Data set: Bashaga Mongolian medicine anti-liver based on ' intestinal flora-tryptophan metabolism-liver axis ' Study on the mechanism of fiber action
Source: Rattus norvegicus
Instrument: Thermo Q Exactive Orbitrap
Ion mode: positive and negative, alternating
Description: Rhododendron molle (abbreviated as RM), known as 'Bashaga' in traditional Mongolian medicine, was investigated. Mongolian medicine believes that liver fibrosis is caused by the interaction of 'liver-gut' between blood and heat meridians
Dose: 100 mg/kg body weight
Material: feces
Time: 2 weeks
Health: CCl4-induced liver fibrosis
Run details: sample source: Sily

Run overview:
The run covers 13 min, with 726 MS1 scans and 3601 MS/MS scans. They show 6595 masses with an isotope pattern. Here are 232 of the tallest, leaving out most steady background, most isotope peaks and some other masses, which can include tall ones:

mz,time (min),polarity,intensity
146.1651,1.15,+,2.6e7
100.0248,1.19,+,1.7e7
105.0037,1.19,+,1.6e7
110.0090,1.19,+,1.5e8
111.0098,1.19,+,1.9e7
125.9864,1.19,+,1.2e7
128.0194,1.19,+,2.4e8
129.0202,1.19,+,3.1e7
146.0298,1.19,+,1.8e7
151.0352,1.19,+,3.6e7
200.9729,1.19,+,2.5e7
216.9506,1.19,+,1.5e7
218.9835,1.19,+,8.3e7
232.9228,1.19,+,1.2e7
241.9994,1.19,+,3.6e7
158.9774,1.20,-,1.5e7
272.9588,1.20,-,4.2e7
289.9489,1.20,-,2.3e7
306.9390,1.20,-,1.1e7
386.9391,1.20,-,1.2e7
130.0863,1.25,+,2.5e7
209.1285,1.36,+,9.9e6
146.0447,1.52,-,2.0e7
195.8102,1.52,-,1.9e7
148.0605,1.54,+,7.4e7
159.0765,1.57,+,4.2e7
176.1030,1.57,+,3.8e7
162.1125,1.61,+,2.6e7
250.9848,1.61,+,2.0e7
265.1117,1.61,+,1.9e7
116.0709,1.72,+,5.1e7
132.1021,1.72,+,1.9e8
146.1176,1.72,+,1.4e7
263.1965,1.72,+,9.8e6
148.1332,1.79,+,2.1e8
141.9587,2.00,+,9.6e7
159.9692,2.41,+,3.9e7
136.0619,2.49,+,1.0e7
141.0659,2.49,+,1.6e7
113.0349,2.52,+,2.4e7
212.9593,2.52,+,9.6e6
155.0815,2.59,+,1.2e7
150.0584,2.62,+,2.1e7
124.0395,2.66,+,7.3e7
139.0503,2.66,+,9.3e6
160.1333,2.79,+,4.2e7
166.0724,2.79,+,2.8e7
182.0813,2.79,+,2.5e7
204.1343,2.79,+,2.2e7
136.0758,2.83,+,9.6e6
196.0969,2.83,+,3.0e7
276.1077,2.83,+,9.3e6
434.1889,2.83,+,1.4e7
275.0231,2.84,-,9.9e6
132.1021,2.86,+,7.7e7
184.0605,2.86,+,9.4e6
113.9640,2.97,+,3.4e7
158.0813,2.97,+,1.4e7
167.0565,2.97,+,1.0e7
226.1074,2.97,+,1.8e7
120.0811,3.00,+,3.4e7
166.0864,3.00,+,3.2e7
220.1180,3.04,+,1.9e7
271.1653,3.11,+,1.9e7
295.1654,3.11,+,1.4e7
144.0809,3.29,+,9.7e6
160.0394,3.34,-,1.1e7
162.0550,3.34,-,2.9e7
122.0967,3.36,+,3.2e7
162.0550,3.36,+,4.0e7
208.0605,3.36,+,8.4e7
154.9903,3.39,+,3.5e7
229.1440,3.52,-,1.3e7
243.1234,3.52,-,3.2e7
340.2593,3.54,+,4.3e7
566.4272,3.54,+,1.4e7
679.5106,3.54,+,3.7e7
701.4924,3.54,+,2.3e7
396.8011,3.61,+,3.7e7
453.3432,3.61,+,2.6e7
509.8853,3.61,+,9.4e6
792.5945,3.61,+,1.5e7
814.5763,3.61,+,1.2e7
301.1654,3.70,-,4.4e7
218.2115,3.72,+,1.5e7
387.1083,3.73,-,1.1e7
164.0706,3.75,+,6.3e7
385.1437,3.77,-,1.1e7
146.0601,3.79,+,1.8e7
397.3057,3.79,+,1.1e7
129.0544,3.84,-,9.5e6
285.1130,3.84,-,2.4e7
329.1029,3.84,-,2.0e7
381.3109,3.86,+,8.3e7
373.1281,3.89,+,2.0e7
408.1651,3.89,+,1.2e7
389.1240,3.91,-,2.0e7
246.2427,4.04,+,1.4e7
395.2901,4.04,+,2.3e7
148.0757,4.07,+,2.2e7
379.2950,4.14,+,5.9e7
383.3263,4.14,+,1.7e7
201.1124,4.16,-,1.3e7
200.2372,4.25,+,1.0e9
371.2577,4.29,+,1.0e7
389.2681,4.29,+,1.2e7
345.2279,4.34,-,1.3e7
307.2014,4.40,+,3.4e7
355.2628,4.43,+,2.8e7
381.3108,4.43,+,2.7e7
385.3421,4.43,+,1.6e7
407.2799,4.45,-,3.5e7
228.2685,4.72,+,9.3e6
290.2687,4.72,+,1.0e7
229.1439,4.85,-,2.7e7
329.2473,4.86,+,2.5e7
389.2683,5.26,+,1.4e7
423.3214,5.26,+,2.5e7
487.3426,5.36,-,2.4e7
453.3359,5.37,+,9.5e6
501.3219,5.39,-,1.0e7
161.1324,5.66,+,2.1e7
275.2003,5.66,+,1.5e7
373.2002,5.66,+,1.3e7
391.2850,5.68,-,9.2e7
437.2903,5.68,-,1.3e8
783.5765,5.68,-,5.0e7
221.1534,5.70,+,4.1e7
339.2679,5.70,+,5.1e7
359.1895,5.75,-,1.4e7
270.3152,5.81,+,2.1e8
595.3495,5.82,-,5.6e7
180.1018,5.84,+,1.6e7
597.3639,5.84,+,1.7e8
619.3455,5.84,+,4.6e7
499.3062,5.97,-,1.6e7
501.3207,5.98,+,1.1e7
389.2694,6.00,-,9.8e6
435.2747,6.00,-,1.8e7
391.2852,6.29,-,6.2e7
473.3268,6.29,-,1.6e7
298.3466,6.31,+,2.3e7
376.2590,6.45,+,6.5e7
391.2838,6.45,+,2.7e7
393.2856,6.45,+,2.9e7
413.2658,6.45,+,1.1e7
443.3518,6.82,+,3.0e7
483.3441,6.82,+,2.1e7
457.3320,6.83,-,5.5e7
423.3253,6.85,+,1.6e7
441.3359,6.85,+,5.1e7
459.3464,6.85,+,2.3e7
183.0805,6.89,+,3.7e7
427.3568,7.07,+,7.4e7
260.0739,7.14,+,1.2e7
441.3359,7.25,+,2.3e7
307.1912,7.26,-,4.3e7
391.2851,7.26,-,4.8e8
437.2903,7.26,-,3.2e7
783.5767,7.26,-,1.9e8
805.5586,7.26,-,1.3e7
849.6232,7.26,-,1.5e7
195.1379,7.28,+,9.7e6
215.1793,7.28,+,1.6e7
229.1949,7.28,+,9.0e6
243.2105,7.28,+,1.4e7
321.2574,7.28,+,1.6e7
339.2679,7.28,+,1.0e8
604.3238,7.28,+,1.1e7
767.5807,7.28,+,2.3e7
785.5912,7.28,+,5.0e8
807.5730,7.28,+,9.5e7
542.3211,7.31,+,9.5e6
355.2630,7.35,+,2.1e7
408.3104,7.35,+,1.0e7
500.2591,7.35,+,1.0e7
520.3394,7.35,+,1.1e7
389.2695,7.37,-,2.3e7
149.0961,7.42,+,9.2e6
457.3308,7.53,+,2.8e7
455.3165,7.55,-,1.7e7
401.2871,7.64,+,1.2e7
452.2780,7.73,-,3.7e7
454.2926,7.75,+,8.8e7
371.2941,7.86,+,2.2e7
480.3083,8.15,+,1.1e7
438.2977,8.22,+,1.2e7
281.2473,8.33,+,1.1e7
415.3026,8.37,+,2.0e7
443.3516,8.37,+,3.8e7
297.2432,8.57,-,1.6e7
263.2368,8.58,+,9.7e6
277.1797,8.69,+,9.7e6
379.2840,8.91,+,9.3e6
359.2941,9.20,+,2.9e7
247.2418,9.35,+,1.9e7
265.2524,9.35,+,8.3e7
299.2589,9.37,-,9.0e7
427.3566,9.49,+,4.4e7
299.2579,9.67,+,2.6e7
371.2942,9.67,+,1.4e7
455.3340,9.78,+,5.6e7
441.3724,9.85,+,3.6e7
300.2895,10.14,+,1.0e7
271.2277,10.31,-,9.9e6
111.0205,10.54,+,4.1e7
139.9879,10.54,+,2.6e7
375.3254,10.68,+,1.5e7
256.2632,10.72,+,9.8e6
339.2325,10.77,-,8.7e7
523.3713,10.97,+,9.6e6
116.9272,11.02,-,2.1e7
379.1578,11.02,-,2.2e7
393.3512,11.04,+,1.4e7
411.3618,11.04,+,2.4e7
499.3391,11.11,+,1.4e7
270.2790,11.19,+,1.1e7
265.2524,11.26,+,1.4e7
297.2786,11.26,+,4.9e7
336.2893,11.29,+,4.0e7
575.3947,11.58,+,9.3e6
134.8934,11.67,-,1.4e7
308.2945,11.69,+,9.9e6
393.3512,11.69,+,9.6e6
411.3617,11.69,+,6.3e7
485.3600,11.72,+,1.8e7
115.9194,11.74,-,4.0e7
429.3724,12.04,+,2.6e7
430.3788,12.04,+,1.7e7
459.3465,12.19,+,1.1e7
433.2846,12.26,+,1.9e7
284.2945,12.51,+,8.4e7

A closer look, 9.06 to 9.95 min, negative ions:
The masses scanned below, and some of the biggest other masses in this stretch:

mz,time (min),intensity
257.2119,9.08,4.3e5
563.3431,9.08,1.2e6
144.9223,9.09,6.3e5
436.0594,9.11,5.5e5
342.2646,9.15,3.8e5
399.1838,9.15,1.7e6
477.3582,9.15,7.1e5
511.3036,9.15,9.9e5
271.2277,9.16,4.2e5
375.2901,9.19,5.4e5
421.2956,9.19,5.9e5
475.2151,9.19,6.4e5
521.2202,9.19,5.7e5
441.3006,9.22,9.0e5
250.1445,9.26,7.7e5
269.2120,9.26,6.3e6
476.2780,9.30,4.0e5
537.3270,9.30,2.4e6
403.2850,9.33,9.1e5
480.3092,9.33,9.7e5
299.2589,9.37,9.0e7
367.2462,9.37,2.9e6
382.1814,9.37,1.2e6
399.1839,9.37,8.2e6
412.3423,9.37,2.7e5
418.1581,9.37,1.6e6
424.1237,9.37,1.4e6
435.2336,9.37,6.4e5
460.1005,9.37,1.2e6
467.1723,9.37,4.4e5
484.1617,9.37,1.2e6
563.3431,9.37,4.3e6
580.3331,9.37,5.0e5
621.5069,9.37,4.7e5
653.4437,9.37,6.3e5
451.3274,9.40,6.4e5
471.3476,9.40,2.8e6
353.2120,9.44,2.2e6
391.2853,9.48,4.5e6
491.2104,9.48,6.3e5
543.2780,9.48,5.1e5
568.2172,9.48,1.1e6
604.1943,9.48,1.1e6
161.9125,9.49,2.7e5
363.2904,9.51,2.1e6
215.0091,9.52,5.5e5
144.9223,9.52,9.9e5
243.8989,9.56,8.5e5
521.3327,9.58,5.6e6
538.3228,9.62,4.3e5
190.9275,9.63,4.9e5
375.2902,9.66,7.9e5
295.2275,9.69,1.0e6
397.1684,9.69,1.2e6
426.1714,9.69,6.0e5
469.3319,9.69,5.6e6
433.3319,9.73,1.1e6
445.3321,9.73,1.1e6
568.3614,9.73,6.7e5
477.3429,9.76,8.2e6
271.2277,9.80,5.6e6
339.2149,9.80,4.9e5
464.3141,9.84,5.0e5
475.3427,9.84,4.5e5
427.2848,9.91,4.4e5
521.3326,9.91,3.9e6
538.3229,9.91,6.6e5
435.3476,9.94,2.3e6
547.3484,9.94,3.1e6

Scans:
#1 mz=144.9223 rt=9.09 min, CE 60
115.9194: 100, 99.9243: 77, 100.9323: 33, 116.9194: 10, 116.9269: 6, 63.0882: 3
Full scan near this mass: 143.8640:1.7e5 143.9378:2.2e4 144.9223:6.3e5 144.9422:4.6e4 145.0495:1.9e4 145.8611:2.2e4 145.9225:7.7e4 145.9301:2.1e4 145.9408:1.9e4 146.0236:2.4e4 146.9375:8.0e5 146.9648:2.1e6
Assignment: Likely inorganic or metal-containing ion. (p = 0.80)

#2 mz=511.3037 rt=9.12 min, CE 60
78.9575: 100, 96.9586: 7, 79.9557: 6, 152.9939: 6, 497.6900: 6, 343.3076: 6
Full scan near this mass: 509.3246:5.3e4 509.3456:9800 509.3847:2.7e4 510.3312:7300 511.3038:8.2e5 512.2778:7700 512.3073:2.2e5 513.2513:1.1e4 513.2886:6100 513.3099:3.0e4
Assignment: Tentative composition C24H48O9P-. This scan alone may not settle the call. Some main peaks are unassigned, so the spectrum may be mixed.

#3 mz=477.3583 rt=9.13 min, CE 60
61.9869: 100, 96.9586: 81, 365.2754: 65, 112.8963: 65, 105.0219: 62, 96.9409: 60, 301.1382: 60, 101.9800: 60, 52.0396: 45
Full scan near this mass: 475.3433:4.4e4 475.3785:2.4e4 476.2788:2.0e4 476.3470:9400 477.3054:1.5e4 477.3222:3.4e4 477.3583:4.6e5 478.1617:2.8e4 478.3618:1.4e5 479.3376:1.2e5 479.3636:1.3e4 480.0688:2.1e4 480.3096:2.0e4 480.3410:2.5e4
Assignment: Tentative composition C29H49O5-. This scan alone may not settle the call. Some main peaks are unassigned, so the spectrum may be mixed.

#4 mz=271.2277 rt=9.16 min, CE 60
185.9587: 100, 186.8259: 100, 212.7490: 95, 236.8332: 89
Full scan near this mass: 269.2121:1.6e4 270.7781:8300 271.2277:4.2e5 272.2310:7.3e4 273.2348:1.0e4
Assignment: Tentative composition C16H31O3-. Some main peaks are unassigned, so the spectrum may be mixed.

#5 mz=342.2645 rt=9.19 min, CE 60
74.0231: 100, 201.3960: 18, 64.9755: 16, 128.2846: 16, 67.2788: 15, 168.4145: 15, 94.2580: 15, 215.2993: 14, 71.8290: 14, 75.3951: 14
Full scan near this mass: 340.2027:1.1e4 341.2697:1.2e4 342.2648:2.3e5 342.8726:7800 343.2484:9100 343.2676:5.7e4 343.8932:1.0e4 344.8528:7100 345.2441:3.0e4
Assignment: Tentative composition C19H36NO4-. This scan alone may not settle the call. Some main peaks are unassigned, so the spectrum may be mixed.

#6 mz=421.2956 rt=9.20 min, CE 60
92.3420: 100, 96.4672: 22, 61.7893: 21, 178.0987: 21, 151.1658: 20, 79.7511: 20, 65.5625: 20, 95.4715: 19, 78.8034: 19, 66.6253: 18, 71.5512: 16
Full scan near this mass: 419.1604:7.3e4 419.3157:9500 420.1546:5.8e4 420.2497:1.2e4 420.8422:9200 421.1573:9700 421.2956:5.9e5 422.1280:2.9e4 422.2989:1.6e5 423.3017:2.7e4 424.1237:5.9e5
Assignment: Tentative composition C25H41O5-. This ion alone may not settle the call. Some main peaks are unassigned, so the spectrum may be mixed.

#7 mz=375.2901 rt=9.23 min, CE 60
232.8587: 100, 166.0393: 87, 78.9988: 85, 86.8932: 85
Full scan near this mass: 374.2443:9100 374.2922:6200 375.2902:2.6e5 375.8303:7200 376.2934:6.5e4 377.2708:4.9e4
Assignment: Tentative composition C24H39O3-. Some main peaks are unassigned, so the spectrum may be mixed.

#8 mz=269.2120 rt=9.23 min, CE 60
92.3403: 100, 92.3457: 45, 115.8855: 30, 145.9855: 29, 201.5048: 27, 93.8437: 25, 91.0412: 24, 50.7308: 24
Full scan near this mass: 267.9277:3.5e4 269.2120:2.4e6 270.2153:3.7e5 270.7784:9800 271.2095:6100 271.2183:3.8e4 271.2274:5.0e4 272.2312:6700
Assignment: Tentative composition C16H29O3-. This scan alone may not settle the call. Some main peaks are unassigned, so the spectrum may be mixed.

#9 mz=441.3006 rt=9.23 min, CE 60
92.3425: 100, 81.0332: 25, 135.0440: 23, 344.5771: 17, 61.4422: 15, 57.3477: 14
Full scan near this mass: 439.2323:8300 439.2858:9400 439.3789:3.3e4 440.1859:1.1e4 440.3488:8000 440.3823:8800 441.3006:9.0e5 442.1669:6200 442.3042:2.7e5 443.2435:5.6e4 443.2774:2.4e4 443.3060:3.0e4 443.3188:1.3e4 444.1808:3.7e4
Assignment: Tentative composition C28H41O4-. This scan alone may not settle the call. Some main peaks are unassigned, so the spectrum may be mixed.

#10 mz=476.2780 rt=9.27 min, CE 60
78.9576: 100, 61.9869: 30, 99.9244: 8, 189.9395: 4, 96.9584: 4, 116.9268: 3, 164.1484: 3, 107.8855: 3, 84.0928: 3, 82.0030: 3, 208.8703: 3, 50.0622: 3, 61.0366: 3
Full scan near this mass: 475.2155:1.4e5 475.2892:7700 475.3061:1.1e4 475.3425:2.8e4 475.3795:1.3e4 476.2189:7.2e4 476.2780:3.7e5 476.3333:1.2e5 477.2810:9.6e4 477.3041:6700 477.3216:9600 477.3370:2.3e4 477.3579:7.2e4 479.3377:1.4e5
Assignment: Tentative composition C23H43NO7P-. This scan alone may not settle the call.

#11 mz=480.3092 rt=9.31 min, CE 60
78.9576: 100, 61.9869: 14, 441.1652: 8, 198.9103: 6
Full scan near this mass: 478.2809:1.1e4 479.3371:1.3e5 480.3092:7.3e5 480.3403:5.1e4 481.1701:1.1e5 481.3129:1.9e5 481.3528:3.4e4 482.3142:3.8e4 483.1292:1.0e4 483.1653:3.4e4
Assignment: Tentative composition C23H47NO7P-.

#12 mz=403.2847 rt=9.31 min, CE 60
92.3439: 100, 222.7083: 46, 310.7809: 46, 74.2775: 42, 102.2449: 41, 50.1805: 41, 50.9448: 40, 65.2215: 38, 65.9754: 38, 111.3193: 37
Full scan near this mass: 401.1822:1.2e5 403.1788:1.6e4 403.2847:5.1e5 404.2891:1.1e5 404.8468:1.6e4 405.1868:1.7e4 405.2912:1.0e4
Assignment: Tentative composition C25H39O4-. This ion alone may not settle the call. Some main peaks are unassigned, so the spectrum may be mixed.

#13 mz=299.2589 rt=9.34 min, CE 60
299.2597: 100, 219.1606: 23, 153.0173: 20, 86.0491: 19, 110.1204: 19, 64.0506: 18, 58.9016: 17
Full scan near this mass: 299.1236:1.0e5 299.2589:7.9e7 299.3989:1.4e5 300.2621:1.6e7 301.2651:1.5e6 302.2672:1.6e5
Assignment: Tentative composition C18H35O3-.

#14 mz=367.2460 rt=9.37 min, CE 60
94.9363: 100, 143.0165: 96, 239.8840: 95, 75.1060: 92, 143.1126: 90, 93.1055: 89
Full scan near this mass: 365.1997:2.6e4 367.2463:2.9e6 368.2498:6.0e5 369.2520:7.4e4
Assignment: Comes out with scan 13, and together they fit one molecule, C18H36O3, as [M-H]- there and [M-H+HCOONa]- here. So this ion is probably C19H36NaO5-.

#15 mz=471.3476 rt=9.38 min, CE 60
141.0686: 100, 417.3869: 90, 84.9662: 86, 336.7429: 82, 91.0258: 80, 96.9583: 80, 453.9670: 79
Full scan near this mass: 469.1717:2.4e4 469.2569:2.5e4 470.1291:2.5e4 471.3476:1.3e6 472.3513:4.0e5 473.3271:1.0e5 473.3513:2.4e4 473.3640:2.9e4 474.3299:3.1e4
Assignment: Tentative composition C30H47O4-. Some main peaks are unassigned, so the spectrum may be mixed.

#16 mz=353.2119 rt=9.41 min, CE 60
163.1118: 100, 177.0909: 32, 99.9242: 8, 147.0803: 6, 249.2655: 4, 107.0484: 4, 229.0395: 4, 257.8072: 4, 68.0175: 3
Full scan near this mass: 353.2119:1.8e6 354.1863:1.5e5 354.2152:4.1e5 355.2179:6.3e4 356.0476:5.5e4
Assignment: C23H29O3-; most likely C23H30O3 as [M-H]-. No structure assigned.

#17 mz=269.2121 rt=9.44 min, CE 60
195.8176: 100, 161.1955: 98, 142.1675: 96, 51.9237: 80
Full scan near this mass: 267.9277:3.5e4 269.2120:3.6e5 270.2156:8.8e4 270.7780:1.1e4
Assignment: Tentative composition C16H29O3-. Some main peaks are unassigned, so the spectrum may be mixed.

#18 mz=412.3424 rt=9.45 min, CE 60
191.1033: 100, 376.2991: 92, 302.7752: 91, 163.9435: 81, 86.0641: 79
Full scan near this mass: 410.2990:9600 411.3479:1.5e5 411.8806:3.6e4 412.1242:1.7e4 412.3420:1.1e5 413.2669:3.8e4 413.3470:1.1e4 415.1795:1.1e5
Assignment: Tentative composition C24H46NO4-. This scan alone may not settle the call. Some main peaks are unassigned, so the spectrum may be mixed.

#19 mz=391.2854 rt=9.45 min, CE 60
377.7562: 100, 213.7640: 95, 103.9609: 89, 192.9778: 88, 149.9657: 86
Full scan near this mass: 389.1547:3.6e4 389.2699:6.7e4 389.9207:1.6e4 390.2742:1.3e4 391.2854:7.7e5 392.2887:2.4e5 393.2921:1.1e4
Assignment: Tentative composition C24H39O4-. Some main peaks are unassigned, so the spectrum may be mixed.

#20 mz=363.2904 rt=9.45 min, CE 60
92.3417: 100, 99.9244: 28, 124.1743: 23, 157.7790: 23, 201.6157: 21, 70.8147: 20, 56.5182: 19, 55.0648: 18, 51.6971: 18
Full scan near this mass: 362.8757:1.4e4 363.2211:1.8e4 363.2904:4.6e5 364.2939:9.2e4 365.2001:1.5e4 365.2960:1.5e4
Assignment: Tentative composition C23H39O3-. This scan alone may not settle the call. Some main peaks are unassigned, so the spectrum may be mixed.

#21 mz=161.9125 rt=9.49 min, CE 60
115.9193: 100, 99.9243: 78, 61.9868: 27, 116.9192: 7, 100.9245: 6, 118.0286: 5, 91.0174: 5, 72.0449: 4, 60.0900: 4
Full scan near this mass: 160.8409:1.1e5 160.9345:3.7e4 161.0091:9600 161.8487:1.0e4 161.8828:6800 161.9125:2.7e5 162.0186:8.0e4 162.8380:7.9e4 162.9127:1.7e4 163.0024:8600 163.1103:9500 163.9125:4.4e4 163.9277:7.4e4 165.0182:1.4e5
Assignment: Likely inorganic or metal-containing ion. (p = 0.80)

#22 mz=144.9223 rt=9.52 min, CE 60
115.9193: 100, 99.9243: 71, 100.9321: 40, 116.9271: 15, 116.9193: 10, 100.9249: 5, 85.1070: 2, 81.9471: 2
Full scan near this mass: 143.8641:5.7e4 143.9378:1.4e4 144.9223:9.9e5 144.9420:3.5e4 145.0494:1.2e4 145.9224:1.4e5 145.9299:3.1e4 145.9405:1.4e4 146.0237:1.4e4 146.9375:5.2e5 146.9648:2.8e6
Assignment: Likely inorganic or metal-containing ion. (p = 0.80)

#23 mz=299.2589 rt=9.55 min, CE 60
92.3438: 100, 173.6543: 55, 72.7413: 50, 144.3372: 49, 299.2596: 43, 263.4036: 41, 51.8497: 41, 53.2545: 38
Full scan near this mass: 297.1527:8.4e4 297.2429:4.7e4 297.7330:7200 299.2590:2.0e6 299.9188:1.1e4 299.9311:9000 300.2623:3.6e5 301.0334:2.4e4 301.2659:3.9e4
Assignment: The ion is C18H35O3-. This scan alone may not settle the call. Some main peaks are unassigned, so the spectrum may be mixed.

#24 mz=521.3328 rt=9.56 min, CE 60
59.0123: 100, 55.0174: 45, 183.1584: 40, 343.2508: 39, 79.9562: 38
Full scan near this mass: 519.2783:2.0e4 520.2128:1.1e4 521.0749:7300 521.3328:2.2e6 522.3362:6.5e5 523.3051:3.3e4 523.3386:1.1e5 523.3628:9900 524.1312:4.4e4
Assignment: Tentative composition C26H49O10-. Some main peaks are unassigned, so the spectrum may be mixed.

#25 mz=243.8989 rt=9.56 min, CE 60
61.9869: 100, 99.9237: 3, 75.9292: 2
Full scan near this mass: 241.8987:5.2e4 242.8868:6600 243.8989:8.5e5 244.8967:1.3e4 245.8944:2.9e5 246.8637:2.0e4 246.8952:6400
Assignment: Likely inorganic or metal-containing ion. (p = 0.65)

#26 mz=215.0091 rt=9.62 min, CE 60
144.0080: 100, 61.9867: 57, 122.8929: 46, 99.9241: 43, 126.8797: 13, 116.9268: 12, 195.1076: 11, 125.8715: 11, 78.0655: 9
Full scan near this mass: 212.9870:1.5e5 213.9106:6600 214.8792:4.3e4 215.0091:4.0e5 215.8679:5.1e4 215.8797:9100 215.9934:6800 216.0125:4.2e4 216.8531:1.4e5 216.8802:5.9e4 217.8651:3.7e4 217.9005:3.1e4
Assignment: Likely inorganic or metal-containing ion. (p = 0.80)

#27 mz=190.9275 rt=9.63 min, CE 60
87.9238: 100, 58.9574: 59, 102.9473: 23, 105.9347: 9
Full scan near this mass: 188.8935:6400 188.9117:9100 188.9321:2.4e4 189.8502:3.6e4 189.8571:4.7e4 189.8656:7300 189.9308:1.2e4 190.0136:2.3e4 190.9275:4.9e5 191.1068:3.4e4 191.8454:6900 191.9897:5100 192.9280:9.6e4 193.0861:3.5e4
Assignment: Likely inorganic or metal-containing ion. (p = 0.80)

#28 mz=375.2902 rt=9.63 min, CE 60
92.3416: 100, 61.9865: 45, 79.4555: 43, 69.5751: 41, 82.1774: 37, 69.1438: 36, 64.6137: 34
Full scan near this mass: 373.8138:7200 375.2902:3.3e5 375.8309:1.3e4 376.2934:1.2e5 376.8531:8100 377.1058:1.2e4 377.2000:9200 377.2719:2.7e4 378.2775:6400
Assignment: Tentative composition C24H39O3-. This scan alone may not settle the call. Some main peaks are unassigned, so the spectrum may be mixed.

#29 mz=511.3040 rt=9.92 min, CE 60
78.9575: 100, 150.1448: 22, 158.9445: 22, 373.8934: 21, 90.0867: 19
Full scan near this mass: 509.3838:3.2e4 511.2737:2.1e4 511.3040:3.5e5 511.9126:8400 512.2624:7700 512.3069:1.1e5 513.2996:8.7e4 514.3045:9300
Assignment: Tentative composition C24H48O9P-. Some main peaks are unassigned, so the spectrum may be mixed.

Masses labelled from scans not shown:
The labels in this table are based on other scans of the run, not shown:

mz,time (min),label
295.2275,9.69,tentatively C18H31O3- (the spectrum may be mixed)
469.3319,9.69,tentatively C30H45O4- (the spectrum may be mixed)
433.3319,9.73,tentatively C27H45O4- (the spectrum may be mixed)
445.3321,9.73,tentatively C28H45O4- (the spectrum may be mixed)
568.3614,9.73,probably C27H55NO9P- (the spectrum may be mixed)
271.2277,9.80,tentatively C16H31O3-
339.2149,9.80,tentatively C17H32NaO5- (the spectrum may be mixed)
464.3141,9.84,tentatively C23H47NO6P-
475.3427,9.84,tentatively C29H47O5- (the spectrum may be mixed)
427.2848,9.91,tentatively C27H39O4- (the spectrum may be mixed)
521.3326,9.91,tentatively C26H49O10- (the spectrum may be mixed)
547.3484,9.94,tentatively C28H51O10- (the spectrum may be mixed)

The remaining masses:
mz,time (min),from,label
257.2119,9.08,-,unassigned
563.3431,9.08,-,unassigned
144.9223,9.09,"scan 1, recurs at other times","probably an inorganic or metal-containing ion (perhaps background, or a peak's tail)"
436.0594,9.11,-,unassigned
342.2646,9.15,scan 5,tentatively C19H36NO4- (the spectrum may be mixed)
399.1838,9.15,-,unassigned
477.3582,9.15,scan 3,tentatively C29H49O5- (the spectrum may be mixed)
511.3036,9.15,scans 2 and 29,tentatively C24H48O9P- (the spectrum may be mixed)
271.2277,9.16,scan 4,tentatively C16H31O3- (the spectrum may be mixed)
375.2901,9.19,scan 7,tentatively C24H39O3- (the spectrum may be mixed)
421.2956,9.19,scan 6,tentatively C25H41O5- (the spectrum may be mixed)
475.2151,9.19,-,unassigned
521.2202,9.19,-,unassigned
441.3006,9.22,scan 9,tentatively C28H41O4- (the spectrum may be mixed)
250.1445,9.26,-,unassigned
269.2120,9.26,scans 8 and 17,tentatively C16H29O3- (the spectrum may be mixed)
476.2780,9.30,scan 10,tentatively C23H43NO7P-
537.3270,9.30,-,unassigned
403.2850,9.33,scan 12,tentatively C25H39O4- (the spectrum may be mixed)
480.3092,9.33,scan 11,tentatively C23H47NO7P-
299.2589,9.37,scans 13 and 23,"tentatively C18H35O3-, which with 367.2462 and 621.5069 fits [M-H]- of C18H36O3"
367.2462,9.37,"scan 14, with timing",probably [M-H+HCOONa]- of the molecule that gives 299.2589 (tentatively C18H36O3)
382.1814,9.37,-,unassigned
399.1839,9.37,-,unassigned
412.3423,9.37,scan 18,tentatively C24H46NO4- (the spectrum may be mixed)
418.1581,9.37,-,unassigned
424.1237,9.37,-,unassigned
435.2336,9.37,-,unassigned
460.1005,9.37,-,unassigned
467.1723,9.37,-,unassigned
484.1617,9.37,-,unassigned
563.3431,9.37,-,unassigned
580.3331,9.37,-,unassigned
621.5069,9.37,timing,probably [2M+Na-2H]- of the molecule that gives 299.2589 (tentatively C18H36O3)
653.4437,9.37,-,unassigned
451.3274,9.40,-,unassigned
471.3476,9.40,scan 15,tentatively C30H47O4- (the spectrum may be mixed)
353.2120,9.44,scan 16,probably C23H30O3 [M-H]-
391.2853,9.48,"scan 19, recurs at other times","tentatively C24H39O4- (the spectrum may be mixed) (perhaps background, or a peak's tail)"
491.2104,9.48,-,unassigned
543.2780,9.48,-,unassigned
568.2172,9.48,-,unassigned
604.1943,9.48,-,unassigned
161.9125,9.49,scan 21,probably an inorganic or metal-containing ion
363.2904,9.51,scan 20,tentatively C23H39O3- (the spectrum may be mixed)
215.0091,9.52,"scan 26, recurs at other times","probably an inorganic or metal-containing ion (perhaps background, or a peak's tail)"
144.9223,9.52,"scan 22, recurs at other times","probably an inorganic or metal-containing ion (perhaps background, or a peak's tail)"
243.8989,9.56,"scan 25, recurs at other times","probably an inorganic or metal-containing ion (perhaps background, or a peak's tail)"
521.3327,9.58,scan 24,tentatively C26H49O10- (the spectrum may be mixed)
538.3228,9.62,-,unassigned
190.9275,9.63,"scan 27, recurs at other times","probably an inorganic or metal-containing ion (perhaps background, or a peak's tail)"
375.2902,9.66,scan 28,tentatively C24H39O3- (the spectrum may be mixed)
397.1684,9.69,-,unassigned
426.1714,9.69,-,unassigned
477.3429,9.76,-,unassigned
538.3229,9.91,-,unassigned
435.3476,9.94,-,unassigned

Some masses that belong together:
- At 9.37 min, 3 masses probably come from one molecule, C18H36O3: 299.2589 [M-H]-, 367.2462 [M-H+HCOONa]- and 621.5069 [2M+Na-2H]-.